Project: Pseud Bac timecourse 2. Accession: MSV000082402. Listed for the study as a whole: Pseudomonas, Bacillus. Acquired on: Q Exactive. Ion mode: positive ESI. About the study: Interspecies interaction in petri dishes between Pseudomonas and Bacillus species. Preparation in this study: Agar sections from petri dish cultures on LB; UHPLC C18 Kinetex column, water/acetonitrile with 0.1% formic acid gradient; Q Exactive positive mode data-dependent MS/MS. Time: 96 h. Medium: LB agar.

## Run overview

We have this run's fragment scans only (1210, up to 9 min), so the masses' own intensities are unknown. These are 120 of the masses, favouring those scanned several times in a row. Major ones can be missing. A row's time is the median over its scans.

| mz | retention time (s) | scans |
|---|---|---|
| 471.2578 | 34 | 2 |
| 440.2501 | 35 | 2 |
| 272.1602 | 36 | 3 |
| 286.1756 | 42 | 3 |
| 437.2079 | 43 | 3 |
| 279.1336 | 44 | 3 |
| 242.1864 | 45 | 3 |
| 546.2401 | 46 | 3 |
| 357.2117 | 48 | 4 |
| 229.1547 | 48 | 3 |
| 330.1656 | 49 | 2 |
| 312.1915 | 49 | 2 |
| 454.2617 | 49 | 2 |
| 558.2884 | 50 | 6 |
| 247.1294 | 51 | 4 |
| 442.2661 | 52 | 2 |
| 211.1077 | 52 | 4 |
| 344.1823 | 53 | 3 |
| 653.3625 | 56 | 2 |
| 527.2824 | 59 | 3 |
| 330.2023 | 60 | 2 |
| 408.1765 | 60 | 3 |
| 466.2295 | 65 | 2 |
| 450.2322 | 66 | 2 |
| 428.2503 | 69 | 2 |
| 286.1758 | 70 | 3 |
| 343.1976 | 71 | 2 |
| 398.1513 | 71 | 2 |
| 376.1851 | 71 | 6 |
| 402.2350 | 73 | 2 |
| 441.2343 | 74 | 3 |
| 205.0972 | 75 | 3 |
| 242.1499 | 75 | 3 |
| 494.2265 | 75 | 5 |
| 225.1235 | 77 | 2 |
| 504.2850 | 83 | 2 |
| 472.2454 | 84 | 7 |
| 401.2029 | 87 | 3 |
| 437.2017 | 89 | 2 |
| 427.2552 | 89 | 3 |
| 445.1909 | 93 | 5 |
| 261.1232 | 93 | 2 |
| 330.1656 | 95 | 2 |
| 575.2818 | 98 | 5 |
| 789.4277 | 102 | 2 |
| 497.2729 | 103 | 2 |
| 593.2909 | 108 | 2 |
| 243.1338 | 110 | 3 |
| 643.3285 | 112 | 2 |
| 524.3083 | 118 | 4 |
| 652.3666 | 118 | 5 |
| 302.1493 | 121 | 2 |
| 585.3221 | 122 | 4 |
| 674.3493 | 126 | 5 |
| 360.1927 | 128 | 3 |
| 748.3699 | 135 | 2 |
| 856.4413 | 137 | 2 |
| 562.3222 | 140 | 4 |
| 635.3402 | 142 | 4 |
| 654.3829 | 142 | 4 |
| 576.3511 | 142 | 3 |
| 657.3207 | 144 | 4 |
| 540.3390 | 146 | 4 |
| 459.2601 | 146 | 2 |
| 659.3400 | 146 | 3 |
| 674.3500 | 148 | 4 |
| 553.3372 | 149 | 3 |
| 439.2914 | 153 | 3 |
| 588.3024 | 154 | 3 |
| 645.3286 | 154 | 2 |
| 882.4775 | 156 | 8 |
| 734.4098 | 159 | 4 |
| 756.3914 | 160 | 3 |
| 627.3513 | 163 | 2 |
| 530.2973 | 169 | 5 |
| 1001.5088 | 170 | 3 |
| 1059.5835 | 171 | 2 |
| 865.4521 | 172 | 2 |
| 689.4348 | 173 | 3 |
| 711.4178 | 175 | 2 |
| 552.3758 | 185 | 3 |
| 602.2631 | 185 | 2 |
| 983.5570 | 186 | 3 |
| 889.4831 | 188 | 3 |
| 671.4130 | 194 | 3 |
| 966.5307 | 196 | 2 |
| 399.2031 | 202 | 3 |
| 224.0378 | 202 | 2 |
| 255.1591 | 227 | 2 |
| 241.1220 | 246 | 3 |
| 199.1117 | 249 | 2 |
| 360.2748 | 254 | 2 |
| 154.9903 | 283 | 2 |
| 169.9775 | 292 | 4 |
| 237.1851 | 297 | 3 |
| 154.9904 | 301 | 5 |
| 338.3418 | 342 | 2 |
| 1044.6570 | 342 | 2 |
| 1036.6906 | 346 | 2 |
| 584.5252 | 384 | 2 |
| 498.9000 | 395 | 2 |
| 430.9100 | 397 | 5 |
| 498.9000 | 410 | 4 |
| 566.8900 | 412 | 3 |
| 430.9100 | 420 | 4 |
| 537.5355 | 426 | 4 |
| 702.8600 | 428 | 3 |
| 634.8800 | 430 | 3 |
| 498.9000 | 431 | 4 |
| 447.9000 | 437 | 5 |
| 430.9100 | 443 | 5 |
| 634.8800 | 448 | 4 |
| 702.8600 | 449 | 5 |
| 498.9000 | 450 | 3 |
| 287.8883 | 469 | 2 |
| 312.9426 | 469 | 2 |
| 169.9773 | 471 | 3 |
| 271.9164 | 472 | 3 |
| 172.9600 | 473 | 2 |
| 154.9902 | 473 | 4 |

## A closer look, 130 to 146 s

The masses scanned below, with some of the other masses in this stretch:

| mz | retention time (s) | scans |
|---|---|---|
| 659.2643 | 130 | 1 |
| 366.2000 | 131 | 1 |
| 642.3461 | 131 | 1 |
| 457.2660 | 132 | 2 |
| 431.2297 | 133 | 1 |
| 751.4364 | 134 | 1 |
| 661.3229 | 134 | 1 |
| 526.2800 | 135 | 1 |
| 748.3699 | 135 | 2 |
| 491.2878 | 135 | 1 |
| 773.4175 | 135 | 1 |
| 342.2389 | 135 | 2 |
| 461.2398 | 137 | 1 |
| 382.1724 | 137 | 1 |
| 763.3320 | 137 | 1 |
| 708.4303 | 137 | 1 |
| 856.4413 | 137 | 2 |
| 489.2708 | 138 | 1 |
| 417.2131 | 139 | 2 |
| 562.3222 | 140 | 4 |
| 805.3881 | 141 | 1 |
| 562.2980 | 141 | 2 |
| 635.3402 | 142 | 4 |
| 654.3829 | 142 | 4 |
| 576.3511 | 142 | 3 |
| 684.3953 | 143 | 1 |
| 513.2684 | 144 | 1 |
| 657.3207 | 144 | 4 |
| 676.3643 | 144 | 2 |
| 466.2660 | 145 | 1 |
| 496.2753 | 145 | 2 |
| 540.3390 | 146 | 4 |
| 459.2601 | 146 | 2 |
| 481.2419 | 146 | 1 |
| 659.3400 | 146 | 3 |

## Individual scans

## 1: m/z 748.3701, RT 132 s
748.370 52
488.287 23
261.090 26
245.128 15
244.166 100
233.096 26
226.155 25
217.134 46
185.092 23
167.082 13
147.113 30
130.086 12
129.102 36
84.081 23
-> Likely CSCCC(NC(=O)C(N)CCC(=O)O)C(=O)N1CCCC1C(=O)NC(Cc1ccccc1)C(=O)N1CCCC1C(=O)NC(CCCCN)C(=O)O or a close isomer (C35H53N7O9S, [M+H]+). Estimated probability 0.78.
Annotated peaks: 748.370 precursor | 245.128 C14H17N2O2+ | 244.166 C11H22N3O3+ | 226.155 C11H20N3O2+ | 217.134 C13H17N2O+ | 185.092 C8H13N2O3+ | 167.082 C8H11N2O2+ | 147.113 C6H15N2O2+ | 130.086 C6H12NO2+ | 129.102 C6H13N2O+ | 84.081 C5H10N+

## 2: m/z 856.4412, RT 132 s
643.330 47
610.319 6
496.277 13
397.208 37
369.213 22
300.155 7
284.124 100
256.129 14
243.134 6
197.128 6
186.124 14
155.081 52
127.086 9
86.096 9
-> Likely formula C37H61N9O14 ([M+H]+, ion C37H62N9O14+). Estimated probability 0.81.
Annotated peaks: 643.330 C28H47N6O11+ | 300.155 C13H22N3O5+ | 284.124 C12H18N3O5+ | 256.129 C11H18N3O4+ | 243.134 C11H19N2O4+ | 197.128 C10H17N2O2+ | 186.124 C8H16N3O2+ | 155.081 C7H11N2O2+ | 127.086 C6H11N2O+ | 86.096 C5H12N+

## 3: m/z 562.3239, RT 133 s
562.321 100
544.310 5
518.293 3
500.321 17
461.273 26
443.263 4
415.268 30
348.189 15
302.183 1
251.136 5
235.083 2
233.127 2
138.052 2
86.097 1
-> Tentatively CCC(C)C(N)C(=O)N1CCCC1C(=O)N1CCCC1C(=O)NC(CC(C)C)C(=O)NC(C(=O)O)C(C)O or a related isomer (C26H45N5O7, [M+Na]+). Estimated probability 0.52. Likely class: Polypeptides.
Annotated peaks: 562.321 precursor | 544.310 C26H43N5NaO6+ loss of H2O | 518.293 C24H41N5NaO6+ loss of C2H4O | 500.321 C25H43N5NaO4+ loss of CH2O3 | 461.273 C22H38N4NaO5+ | 443.263 C22H36N4NaO4+ | 348.189 C16H27N3NaO4+ | 235.083 C10H11N4O3+ | 138.052 C5H9NNaO2+ | 86.097 C5H12N+
Chance of each structure for C26H45N5O7 [M+Na]+: CCC(C)C(N)C(=O)N1CCCC1C(=O)N1CCCC1C(=O)NC(CC(C)C)C(=O)NC(C(=O)O)C(C)O: 26% | CCC(C)C(N)C(=O)N1CCCC1C(=O)N1CCCC1C(=O)NC(C(=O)NC(C(=O)O)C(C)O)C(C)CC (in silico): 5% | CC(C)CC(N)C(=O)N1CCCC1C(=O)N1CCCC1C(=O)NC(CC(C)C)C(=O)NC(C(=O)O)C(C)O (in silico): 3% | CCC(C)C(NC(=O)C1CCCN1C(=O)C1CCCN1C(=O)C(N)CC(C)C)C(=O)NC(C(=O)O)C(C)O (in silico): 3% | other: 63%

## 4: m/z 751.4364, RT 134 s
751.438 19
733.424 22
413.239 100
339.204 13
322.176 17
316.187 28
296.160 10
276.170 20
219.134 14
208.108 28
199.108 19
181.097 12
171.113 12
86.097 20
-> Precursor loses H2O to 733.424. Small ions: 171.113 C8H15N2O2+, 86.097 C5H12N+. Often a marker: 86.097 (leucine or isoleucine immonium); isomers are possible.

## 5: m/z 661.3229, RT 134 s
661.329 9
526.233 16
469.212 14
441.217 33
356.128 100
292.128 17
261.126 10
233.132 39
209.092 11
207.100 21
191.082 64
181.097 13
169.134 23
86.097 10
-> Candidate ion formulas, none certain: C36H45N4O8+ 0.23. Small ions: 169.134 C9H17N2O+, 86.097 C5H12N+.

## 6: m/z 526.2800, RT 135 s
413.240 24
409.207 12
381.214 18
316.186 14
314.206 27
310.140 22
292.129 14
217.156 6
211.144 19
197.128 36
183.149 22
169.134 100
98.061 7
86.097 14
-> Small ions: 169.134 C9H17N2O+, 98.061 C5H8NO+, 86.097 C5H12N+.

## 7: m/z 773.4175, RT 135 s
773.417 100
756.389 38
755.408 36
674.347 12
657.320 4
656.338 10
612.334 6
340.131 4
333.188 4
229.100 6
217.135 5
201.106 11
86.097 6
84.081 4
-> Precursor loses NH3 to 756.389, H2O to 755.408. Small ions: 86.097 C5H12N+, 84.081 C5H10N+. Often a marker: 86.097 (leucine or isoleucine immonium); isomers are possible.

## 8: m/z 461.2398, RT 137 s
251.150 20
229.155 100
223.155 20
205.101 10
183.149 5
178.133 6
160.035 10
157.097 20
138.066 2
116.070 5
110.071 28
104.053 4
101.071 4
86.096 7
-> Candidate ion formulas, none certain: C23H33N4O6+ 0.34. Small ions: 157.097 C7H13N2O2+, 110.071 C5H8N3+, 86.096 C5H12N+. Often a marker: 110.071 (histidine immonium); isomers are possible.

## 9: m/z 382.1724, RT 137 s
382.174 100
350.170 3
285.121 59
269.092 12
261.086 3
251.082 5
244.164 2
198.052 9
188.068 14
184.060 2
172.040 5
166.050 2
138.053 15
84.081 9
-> Tentative composition C16H24N5O6+. May be an in-source fragment. Estimated probability 0.67.
Annotated peaks: 382.174 precursor | 269.092 C15H13N2O3+ | 251.082 C15H11N2O2+ | 198.052 C9H10O5+• | 172.040 C10H6NO2+ | 84.081 C5H10N+

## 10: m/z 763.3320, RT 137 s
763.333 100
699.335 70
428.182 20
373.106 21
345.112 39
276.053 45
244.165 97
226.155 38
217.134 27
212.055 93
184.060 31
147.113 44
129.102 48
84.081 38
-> Tentative composition C35H51N6O11S+. Estimated probability 0.67.
Annotated peaks: 763.333 precursor | 699.335 C34H47N6O10+ loss of CH4OS | 276.053 C10H14NO6S+ | 244.165 C11H22N3O3+ | 226.155 C11H20N3O2+ | 217.134 C13H17N2O+ | 212.055 C9H10NO5+ | 184.060 C8H10NO4+ | 147.113 C6H15N2O2+ | 129.102 C6H13N2O+ | 84.081 C5H10N+

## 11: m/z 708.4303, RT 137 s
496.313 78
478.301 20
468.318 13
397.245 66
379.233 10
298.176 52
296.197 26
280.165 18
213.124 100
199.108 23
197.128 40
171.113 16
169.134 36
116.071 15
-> Likely CC(C)C(NC(=O)C(NC(=O)C1CCCN1C(=O)C(N)C(C)O)C(C)C)C(=O)NC(C(=O)N1CCCC1C(=O)N1CCCC1C(=O)O)C(C)C or a close isomer (C34H57N7O9, [M+H]+). Estimated probability 0.78. Likely class: Polypeptides.
Annotated peaks: 496.313 C24H42N5O6+ | 298.176 C14H24N3O4+ | 296.197 C15H26N3O3+ | 280.165 C14H22N3O3+ | 213.124 C10H17N2O3+ | 199.108 C9H15N2O3+ | 197.128 C10H17N2O2+ | 171.113 C8H15N2O2+ | 169.134 C9H17N2O+ | 116.071 C5H10NO2+

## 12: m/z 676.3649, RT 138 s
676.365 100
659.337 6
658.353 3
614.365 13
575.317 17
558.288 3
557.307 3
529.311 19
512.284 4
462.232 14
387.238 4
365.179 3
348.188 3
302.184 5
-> Tentatively CCC(C)C(NC(=O)C(N)CC(N)=O)C(=O)N1CCCC1C(=O)N1CCCC1C(=O)NC(CC(C)C)C(=O)NC(C(=O)O)C(C)O or a related isomer (C30H51N7O9, [M+Na]+). Estimated probability 0.53.
Annotated peaks: 676.365 precursor | 659.337 C30H48N6NaO9+ loss of NH3 | 658.353 C30H49N7NaO8+ loss of H2O | 614.365 C29H49N7NaO6+ loss of CH2O3 | 302.184 C15H25N3NaO2+

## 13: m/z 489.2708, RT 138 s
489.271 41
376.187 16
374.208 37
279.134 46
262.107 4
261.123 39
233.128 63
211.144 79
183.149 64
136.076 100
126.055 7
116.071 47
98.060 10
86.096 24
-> Tentatively CC(C)CC(N)C(=O)N1CCCC1C(=O)NC(Cc1ccc(O)cc1)C(=O)N1CCCC1C(=O)O or a related isomer (C25H36N4O6, [M+H]+). Estimated probability 0.52.
Annotated peaks: 489.271 precursor | 376.187 C19H26N3O5+ | 374.208 C20H28N3O4+ | 279.134 C14H19N2O4+ | 261.123 C14H17N2O3+ | 233.128 C13H17N2O2+ | 211.144 C11H19N2O2+ | 183.149 C10H19N2O+ | 136.076 C8H10NO+ | 126.055 C6H8NO2+ | 116.071 C5H10NO2+ | 98.060 C5H8NO+ | 86.096 C5H12N+

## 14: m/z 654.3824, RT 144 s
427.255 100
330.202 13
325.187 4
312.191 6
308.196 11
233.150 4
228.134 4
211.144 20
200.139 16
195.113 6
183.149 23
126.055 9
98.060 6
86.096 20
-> Appears at about the same time as scan 12, and the two masses fit one molecule, C30H51N7O9, as [M+Na]+ there and [M+H]+ here. Tentatively CCC(C)C(NC(=O)C(N)CC(N)=O)C(=O)N1CCCC1C(=O)N1CCCC1C(=O)NC(CC(C)C)C(=O)NC(C(=O)O)C(C)O or a related isomer (C30H51N7O9, [M+H]+). Estimated probability 0.51.
Annotated peaks: 427.255 C20H35N4O6+ | 330.202 C15H28N3O5+ | 312.191 C15H26N3O4+ | 308.196 C16H26N3O3+ | 233.150 C10H21N2O4+ | 228.134 C10H18N3O3+ | 211.144 C11H19N2O2+ | 200.139 C9H18N3O2+ | 195.113 C10H15N2O2+ | 183.149 C10H19N2O+ | 126.055 C6H8NO2+ | 98.060 C5H8NO+ | 86.096 C5H12N+

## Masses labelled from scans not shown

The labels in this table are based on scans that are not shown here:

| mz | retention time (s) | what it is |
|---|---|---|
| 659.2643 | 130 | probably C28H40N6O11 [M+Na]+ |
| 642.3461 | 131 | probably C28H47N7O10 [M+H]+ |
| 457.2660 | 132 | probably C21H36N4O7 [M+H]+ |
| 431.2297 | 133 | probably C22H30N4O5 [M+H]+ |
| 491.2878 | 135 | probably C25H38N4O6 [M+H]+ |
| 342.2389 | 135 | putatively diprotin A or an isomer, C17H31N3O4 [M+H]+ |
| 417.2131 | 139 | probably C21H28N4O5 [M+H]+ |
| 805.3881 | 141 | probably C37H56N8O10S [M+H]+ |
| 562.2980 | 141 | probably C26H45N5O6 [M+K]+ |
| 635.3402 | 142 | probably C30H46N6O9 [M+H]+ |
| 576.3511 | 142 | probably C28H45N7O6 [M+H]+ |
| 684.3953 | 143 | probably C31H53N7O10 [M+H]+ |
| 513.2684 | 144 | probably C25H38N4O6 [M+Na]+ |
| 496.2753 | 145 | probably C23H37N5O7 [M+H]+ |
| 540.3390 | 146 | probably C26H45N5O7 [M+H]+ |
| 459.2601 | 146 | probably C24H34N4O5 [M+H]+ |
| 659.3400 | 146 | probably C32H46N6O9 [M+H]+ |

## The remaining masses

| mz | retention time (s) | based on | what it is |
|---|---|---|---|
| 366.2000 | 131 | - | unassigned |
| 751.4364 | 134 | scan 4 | unassigned |
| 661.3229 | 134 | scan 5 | unassigned |
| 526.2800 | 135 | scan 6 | unassigned |
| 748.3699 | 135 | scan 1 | likely CSCCC(NC(=O)C(N)CCC(=O)O)C(=O)N1CCCC1C(=O)NC(Cc1ccccc1)C(=O)N1CCCC1C(=O)NC(CCCCN)C(=O)O or an isomer, C35H53N7O9S [M+H]+ |
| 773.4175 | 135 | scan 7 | unassigned |
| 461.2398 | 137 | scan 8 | unassigned |
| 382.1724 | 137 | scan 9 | tentatively C16H24N5O6+ |
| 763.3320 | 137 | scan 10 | tentatively C35H51N6O11S+ |
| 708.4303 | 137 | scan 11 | likely CC(C)C(NC(=O)C(NC(=O)C1CCCN1C(=O)C(N)C(C)O)C(C)C)C(=O)NC(C(=O)N1CCCC1C(=O)N1CCCC1C(=O)O)C(C)C or an isomer, C34H57N7O9 [M+H]+ |
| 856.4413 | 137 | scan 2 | probably C37H61N9O14 [M+H]+ |
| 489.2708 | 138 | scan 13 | tentatively CC(C)CC(N)C(=O)N1CCCC1C(=O)NC(Cc1ccc(O)cc1)C(=O)N1CCCC1C(=O)O or an isomer, C25H36N4O6 [M+H]+ |
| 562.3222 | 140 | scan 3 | tentatively CCC(C)C(N)C(=O)N1CCCC1C(=O)N1CCCC1C(=O)NC(CC(C)C)C(=O)NC(C(=O)O)C(C)O or an isomer, C26H45N5O7 [M+Na]+ |
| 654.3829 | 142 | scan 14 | tentatively CCC(C)C(NC(=O)C(N)CC(N)=O)C(=O)N1CCCC1C(=O)N1CCCC1C(=O)NC(CC(C)C)C(=O)NC(C(=O)O)C(C)O or an isomer, C30H51N7O9 [M+H]+ |
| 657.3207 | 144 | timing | probably [M+Na]+ of the molecule that gives 635.3402 (C30H46N6O9) |
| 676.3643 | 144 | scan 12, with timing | probably [M+Na]+ of the molecule that gives 654.3829 (C30H51N7O9) |
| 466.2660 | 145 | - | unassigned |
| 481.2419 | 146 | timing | probably [M+Na]+ of the molecule that gives 459.2601 (C24H34N4O5) |

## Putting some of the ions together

- At 142 s, 2 masses probably come from one molecule, C30H46N6O9: 635.3402 [M+H]+ and 657.3207 [M+Na]+.
- At 142 s, 2 masses probably come from one molecule, tentatively CCC(C)C(NC(=O)C(N)CC(N)=O)C(=O)N1CCCC1C(=O)N1CCCC1C(=O)NC(CC(C)C)C(=O)NC(C(=O)O)C(C)O or an isomer (C30H51N7O9): 654.3829 [M+H]+ and 676.3643 [M+Na]+.
- At 146 s, 2 masses probably come from one molecule, C24H34N4O5: 459.2601 [M+H]+ and 481.2419 [M+Na]+.